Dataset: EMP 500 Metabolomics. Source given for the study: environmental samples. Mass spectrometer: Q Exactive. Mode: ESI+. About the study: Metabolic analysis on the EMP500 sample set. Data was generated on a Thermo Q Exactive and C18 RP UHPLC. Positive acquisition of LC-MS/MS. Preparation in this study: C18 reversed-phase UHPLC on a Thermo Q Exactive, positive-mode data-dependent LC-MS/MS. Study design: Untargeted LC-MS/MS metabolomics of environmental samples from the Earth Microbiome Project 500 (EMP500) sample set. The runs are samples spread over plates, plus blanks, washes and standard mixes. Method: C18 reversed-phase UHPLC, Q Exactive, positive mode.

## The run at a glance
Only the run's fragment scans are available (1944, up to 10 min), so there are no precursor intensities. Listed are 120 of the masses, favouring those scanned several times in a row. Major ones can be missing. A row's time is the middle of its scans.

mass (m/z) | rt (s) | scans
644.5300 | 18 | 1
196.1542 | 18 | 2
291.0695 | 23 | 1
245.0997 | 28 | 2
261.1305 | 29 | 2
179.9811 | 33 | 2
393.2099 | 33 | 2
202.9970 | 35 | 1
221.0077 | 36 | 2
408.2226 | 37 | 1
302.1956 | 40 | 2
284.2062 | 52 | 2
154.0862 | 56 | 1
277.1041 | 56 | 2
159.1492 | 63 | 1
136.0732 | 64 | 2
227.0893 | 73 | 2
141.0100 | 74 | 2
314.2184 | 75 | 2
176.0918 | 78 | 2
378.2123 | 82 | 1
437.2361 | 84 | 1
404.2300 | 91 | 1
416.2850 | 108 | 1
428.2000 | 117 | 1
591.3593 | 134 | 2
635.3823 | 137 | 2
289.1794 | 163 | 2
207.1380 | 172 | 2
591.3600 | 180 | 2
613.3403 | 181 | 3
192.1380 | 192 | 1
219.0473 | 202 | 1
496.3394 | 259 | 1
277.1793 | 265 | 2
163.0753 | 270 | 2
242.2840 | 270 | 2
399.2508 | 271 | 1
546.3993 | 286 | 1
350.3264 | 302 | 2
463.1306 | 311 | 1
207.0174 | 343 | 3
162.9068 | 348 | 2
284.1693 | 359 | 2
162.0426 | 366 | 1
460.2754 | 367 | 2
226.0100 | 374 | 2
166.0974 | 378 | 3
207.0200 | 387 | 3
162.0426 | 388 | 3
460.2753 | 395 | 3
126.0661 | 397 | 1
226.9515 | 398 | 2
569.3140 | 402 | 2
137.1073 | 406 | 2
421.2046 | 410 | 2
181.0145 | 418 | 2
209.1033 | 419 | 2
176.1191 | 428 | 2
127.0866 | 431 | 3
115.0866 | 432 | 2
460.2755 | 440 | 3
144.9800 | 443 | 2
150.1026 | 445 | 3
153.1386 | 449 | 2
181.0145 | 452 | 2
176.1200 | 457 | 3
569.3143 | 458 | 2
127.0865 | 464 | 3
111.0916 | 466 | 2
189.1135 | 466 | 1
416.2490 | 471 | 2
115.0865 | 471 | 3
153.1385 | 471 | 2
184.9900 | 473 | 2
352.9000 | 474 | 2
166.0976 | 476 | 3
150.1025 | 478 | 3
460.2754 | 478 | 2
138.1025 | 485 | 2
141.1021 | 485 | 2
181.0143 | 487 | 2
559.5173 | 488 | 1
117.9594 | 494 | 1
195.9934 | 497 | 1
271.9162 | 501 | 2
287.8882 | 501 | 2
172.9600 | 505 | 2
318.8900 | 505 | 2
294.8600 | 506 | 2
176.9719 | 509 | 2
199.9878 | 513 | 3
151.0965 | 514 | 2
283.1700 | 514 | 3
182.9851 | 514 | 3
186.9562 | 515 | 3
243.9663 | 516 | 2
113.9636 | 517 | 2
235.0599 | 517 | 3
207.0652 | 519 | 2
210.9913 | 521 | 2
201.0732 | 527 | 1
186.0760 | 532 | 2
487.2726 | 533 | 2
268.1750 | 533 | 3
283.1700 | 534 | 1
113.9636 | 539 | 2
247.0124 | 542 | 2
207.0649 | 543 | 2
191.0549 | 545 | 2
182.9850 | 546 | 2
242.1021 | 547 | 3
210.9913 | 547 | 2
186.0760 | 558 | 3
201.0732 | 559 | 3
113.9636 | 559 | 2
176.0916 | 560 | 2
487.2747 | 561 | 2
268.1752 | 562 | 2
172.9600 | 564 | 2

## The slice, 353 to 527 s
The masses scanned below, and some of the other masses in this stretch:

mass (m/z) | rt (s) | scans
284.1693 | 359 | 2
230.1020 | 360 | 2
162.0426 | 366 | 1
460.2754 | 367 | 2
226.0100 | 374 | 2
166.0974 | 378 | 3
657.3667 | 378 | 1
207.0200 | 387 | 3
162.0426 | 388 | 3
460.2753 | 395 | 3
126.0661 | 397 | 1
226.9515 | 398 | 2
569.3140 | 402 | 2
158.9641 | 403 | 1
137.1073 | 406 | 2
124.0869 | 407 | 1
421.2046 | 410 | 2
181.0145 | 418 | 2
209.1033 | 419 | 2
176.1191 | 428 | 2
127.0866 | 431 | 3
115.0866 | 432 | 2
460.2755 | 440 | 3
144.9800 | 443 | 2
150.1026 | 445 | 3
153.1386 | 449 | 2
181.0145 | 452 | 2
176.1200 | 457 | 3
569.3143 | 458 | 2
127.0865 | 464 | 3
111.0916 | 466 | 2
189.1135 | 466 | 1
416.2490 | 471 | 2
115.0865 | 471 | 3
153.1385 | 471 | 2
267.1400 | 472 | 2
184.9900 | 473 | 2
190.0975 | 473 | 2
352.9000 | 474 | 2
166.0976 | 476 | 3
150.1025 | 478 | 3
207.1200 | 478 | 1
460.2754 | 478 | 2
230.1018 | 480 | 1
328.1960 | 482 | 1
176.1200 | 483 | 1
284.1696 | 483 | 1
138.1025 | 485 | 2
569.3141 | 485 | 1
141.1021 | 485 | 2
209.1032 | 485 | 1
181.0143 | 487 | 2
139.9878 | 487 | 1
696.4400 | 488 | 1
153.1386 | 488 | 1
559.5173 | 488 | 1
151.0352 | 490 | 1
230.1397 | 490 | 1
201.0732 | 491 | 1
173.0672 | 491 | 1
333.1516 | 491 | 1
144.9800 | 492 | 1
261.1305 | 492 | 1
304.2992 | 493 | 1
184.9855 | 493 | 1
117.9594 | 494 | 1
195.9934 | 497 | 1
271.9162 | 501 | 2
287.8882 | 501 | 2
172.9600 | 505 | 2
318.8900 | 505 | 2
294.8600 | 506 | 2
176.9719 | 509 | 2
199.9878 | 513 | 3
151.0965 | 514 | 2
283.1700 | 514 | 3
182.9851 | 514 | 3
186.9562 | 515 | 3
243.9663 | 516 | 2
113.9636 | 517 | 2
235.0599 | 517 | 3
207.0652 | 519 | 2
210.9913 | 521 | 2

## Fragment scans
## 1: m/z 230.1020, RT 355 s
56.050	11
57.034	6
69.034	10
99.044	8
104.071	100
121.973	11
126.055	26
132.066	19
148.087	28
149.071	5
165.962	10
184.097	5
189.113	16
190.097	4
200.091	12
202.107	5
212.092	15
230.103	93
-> The ion is C10H16NO5+. A better scan would help confirm this.
Annotated peaks: 56.050 C3H6N+; 57.034 C3H5O+; 69.034 C4H5O+; 99.044 C5H7O2+; 104.071 C4H10NO2+; 126.055 C6H8NO2+; 132.066 C5H10NO3+ loss of C5H6O2; 184.097 C9H14NO3+ loss of CH2O2; 200.091 C9H14NO4+ loss of CH2O; 202.107 C9H16NO4+ loss of CO; 212.092 C10H14NO4+ loss of H2O; 230.103 C10H16NO5+ (precursor)

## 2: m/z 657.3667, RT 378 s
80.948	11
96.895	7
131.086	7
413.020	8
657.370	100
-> Ion formula probably C28H58NaO15+. This ion alone may not settle the call.

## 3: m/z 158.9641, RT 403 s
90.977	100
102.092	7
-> Likely salt cluster ion.

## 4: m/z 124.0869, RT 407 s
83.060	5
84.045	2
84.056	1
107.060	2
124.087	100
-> The ion is C6H10N3+.
Annotated peaks: 83.060 C4H7N2+ loss of C2H3N; 84.056 C3H6N3+ loss of C3H4; 107.060 C6H7N2+ loss of NH3; 124.087 C6H10N3+ (precursor)

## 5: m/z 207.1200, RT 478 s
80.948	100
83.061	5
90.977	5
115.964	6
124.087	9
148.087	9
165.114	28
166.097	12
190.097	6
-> Fragments with one fitting formula: 124.087 C6H10N3+, 83.061 C4H7N2+.

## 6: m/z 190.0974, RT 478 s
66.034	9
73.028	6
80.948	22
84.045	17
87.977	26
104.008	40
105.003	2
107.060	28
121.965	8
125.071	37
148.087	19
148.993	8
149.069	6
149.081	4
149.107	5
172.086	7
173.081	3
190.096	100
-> Ion formula probably C10H12N3O+.

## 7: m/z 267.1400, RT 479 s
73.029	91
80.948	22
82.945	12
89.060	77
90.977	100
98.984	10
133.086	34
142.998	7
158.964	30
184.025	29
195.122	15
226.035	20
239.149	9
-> Fragments with one fitting formula: 89.060 C4H9O2+, 73.029 C3H5O2+.

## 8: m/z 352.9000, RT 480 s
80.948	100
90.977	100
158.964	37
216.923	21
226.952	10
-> Likely inorganic or metal-containing ion.

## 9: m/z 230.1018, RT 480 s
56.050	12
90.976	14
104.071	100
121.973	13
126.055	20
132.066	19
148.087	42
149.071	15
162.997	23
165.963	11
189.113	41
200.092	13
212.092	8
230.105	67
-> Neutral losses: CH2O to 200.092. Fragments with one fitting formula: 148.087 C8H10N3+, 132.066 C5H10NO3+, 126.055 C6H8NO2+, 104.071 C4H10NO2+, 56.050 C3H6N+.

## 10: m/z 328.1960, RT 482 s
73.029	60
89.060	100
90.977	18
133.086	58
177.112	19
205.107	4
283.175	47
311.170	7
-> Likely O=COCCOCCOCCOCCOCCOCCO (C13H26O8, [M+NH4]+).
Ranked candidates for C13H26O8 [M+NH4]+: O=COCCOCCOCCOCCOCCOCCO, p=75%; none of these, p=25%
Annotated peaks: 73.029 C3H5O2+; 89.060 C4H9O2+ (piece *CCOCCO); 177.112 C8H17O4+ (piece *CCOCCOCCOCCO); 283.175 C12H27O7+ loss of CH3NO; 311.170 C13H27O8+ loss of NH3

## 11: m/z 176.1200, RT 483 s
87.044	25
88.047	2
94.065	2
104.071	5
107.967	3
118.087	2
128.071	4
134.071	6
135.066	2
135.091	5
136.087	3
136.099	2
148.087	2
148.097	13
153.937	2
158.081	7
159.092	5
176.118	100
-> Likely inorganic or metal-containing ion. A better scan would help confirm this.

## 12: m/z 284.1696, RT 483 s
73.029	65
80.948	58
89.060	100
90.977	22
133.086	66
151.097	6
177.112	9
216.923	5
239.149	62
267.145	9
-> Likely formula C11H22O7 ([M+NH4]+, ion C11H26NO7+). Class: Carboxylic acids and derivatives.
Ranked candidates for C11H22O7 [M+NH4]+: O=COCCOCCOCCOCCOCCO (in silico), p=18%; none of these, p=82%
Annotated peaks: 73.029 C3H5O2+; 89.060 C4H9O2+; 151.097 C6H15O4+; 177.112 C8H17O4+; 239.149 C10H23O6+ loss of CH3NO; 267.145 C11H23O7+ loss of NH3

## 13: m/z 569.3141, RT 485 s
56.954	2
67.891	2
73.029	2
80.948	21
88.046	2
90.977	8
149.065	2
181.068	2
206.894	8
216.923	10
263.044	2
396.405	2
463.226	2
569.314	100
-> Ion formula probably C24H50NaO13+. This ion alone may not settle the call.

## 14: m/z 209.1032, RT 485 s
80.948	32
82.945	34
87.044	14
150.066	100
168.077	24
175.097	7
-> Ion formula probably C9H13N4O2+.
Annotated peaks: 87.044 C4H7O2+; 150.066 C7H8N3O+ loss of C2H5NO; 168.077 C7H10N3O2+ loss of C2H3N

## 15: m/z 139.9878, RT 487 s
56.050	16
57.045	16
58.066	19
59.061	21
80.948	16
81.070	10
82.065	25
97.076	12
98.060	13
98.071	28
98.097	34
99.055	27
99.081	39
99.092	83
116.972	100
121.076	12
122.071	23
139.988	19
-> Not annotated.

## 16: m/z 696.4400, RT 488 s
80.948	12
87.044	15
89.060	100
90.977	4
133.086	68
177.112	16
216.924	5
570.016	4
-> Likely HO-PEG15-OH, OCCOCCOCCOCCOCCOCCOCCOCCOCCOCCOCCOCCOCCOCCOCCO (C30H62O16, [M+NH4]+).
Ranked candidates for C30H62O16 [M+NH4]+: HO-PEG15-OH, OCCOCCOCCOCCOCCOCCOCCOCCOCCOCCOCCOCCOCCOCCOCCO, p=87%; none of these, p=13%
Annotated peaks: 87.044 C4H7O2+; 89.060 C4H9O2+ (piece *CCOCCO); 177.112 C8H17O4+ (piece *CCOCCOCCOCCO)

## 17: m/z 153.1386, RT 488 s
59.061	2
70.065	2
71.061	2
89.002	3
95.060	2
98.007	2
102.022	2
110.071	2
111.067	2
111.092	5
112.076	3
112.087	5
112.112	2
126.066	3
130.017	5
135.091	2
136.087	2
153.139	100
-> Ion formula probably C9H17N2+.

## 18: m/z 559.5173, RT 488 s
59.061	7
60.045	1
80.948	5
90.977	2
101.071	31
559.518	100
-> [M+Na]+ of C34H68N2O2; a weak lead is N-[2-(hexadecanoylamino)ethyl]hexadecanamide, CCCCCCCCCCCCCCCC(=O)NCCNC(=O)CCCCCCCCCCCCCCC or something close to it. This ion alone may not settle the call.
Annotated peaks: 59.061 C2H7N2+; 60.045 C2H6NO+; 101.071 C4H9N2O+; 559.518 C34H68N2NaO2+ (precursor)

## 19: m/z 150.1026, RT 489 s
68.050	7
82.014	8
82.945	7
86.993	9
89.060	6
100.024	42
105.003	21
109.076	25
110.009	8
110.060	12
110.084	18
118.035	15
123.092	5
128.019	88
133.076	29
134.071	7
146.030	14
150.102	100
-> Likely formula C8H11N3 ([M+H]+, ion C8H12N3+).

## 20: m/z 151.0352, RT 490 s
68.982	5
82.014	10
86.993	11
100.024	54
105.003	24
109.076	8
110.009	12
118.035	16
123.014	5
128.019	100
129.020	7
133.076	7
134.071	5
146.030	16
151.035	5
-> Probably not a sample metabolite as such: magnesium adduct ion, MgC5H7N2O2+.

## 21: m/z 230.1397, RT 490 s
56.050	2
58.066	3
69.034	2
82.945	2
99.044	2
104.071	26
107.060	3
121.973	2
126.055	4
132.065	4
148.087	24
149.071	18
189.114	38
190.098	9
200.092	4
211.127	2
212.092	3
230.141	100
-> The ion is C12H16N5+. A better scan would help confirm this.

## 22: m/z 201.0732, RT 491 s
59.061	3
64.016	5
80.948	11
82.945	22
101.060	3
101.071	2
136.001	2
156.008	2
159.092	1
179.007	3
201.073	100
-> Fragments with one fitting formula: 101.060 C5H9O2+, 59.061 C2H7N2+.

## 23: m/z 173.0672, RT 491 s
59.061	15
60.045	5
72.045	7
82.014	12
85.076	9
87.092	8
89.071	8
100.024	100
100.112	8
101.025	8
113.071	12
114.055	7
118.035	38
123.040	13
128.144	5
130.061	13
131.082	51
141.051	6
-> Neutral losses: HNCO to 130.061. Fragments with one fitting formula: 114.055 C5H8NO2+, 89.071 C3H9N2O+, 85.076 C4H9N2+, 72.045 C3H6NO+, 59.061 C2H7N2+.

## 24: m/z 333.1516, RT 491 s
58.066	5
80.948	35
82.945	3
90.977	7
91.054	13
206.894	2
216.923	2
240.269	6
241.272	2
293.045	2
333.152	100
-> The ion is C13H26NaO8+. This ion alone may not settle the call.

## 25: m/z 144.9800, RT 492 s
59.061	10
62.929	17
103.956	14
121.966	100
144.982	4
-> Likely inorganic or metal-containing ion. A better scan would help confirm this.

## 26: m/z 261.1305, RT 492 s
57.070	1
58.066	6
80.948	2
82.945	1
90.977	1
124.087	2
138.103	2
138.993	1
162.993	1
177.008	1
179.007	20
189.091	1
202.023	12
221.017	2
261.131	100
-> Ion formula probably C10H22NaO6+. This ion alone may not settle the call.

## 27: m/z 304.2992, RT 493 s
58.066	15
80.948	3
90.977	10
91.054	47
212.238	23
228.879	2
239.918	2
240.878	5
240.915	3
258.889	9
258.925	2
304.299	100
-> [M]+ of C21H38N: Benzododecinium, CCCCCCCCCCCC[N+](C)(C)Cc1ccccc1, or an isomer much like it. A better scan would help confirm this.
Annotated peaks: 58.066 C3H8N+; 91.054 C7H7+; 212.238 C14H30N+ loss of C7H8; 304.299 C21H38N+ (precursor)

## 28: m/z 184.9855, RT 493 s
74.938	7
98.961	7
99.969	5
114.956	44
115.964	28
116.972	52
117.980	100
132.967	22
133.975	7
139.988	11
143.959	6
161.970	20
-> Likely inorganic or metal-containing ion.

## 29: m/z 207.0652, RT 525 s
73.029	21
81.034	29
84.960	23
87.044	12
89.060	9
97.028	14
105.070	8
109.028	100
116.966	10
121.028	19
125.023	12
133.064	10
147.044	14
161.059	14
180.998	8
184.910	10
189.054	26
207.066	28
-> The ion is C11H11O4+.
Annotated peaks: 73.029 C3H5O2+; 81.034 C5H5O+; 87.044 C4H7O2+; 97.028 C5H5O2+; 105.070 C8H9+; 109.028 C6H5O2+ loss of C5H6O2; 121.028 C7H5O2+ loss of C4H6O2; 125.023 C6H5O3+ loss of C5H6O; 133.064 C9H9O+ loss of C2H2O3; 147.044 C9H7O2+ loss of C2H4O2; 161.059 C10H9O2+ loss of CH2O2; 189.054 C11H9O3+ loss of H2O; 207.066 C11H11O4+ (precursor)

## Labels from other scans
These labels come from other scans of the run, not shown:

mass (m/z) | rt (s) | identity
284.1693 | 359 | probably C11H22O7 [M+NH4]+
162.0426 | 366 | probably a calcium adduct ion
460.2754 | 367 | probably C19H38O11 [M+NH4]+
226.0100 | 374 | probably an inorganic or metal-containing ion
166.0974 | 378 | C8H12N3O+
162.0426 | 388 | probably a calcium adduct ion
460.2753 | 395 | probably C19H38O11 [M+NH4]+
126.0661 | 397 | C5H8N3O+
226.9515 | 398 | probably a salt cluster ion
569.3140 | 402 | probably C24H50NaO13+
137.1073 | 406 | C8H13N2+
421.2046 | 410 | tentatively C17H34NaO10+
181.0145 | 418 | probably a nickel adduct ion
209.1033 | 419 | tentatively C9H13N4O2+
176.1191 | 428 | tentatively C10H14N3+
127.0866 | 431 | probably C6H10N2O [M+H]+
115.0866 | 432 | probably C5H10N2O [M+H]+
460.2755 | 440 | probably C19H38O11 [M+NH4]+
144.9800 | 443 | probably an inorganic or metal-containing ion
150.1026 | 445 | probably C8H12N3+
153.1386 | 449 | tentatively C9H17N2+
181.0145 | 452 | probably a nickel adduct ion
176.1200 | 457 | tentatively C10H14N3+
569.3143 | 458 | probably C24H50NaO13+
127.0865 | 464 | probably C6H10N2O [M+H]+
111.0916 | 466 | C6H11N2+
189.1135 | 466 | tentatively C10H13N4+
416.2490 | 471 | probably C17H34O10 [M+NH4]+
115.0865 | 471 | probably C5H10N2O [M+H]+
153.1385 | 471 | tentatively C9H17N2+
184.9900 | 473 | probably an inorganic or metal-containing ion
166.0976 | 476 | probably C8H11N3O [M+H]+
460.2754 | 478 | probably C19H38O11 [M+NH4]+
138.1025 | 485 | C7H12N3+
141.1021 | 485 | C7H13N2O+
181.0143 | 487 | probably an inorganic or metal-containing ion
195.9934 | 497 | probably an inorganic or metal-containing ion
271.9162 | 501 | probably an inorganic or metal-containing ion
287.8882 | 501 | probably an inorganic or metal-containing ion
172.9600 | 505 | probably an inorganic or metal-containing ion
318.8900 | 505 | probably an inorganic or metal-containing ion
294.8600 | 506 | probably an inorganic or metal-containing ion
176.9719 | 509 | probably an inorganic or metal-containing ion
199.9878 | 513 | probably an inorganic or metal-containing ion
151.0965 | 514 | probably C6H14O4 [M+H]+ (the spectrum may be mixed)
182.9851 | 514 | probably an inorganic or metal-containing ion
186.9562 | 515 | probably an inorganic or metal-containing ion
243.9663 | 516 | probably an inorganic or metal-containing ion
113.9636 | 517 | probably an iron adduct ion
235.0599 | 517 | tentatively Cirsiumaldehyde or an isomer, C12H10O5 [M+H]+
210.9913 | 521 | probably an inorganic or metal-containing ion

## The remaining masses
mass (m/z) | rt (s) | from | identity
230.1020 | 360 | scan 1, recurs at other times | probably C10H16NO5+ (perhaps background, or a peak's tail)
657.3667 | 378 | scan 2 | tentatively C28H58NaO15+
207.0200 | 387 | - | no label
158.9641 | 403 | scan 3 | probably a salt cluster ion
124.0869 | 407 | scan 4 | C6H10N3+
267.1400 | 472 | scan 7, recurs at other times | no label (perhaps background, or a peak's tail)
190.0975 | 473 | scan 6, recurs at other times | tentatively C10H12N3O+ (perhaps background, or a peak's tail)
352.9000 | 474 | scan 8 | probably an inorganic or metal-containing ion
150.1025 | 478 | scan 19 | probably C8H11N3 [M+H]+
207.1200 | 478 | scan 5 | no label
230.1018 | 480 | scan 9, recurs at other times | no label (perhaps background, or a peak's tail)
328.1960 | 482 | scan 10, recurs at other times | likely O=COCCOCCOCCOCCOCCOCCO, C13H26O8 [M+NH4]+, usually a lab contaminant (perhaps background, or a peak's tail)
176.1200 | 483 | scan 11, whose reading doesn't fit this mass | no label
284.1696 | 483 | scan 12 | probably C11H22O7 [M+NH4]+
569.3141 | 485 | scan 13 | tentatively C24H50NaO13+
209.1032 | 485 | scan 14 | tentatively C9H13N4O2+
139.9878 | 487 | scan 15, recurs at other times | no label (perhaps background, or a peak's tail)
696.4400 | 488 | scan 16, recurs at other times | likely HO-PEG15-OH, C30H62O16 [M+NH4]+, usually a lab contaminant (perhaps background, or a peak's tail)
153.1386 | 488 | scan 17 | tentatively C9H17N2+
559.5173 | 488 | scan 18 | tentatively N-[2-(hexadecanoylamino)ethyl]hexadecanamide or an isomer, C34H68N2O2 [M+Na]+, usually a lab contaminant
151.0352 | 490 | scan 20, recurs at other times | probably a magnesium adduct ion (perhaps background, or a peak's tail)
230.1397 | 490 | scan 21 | probably C12H16N5+
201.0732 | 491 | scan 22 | no label
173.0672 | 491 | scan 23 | no label
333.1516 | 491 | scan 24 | probably C13H26NaO8+
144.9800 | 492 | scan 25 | probably an inorganic or metal-containing ion
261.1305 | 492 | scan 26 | tentatively C10H22NaO6+
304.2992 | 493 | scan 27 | likely Benzododecinium or an isomer, C21H38N [M]+, usually a lab contaminant
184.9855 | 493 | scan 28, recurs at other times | probably an inorganic or metal-containing ion (perhaps background, or a peak's tail)
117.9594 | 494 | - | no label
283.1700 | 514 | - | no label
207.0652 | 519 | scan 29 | C11H11O4+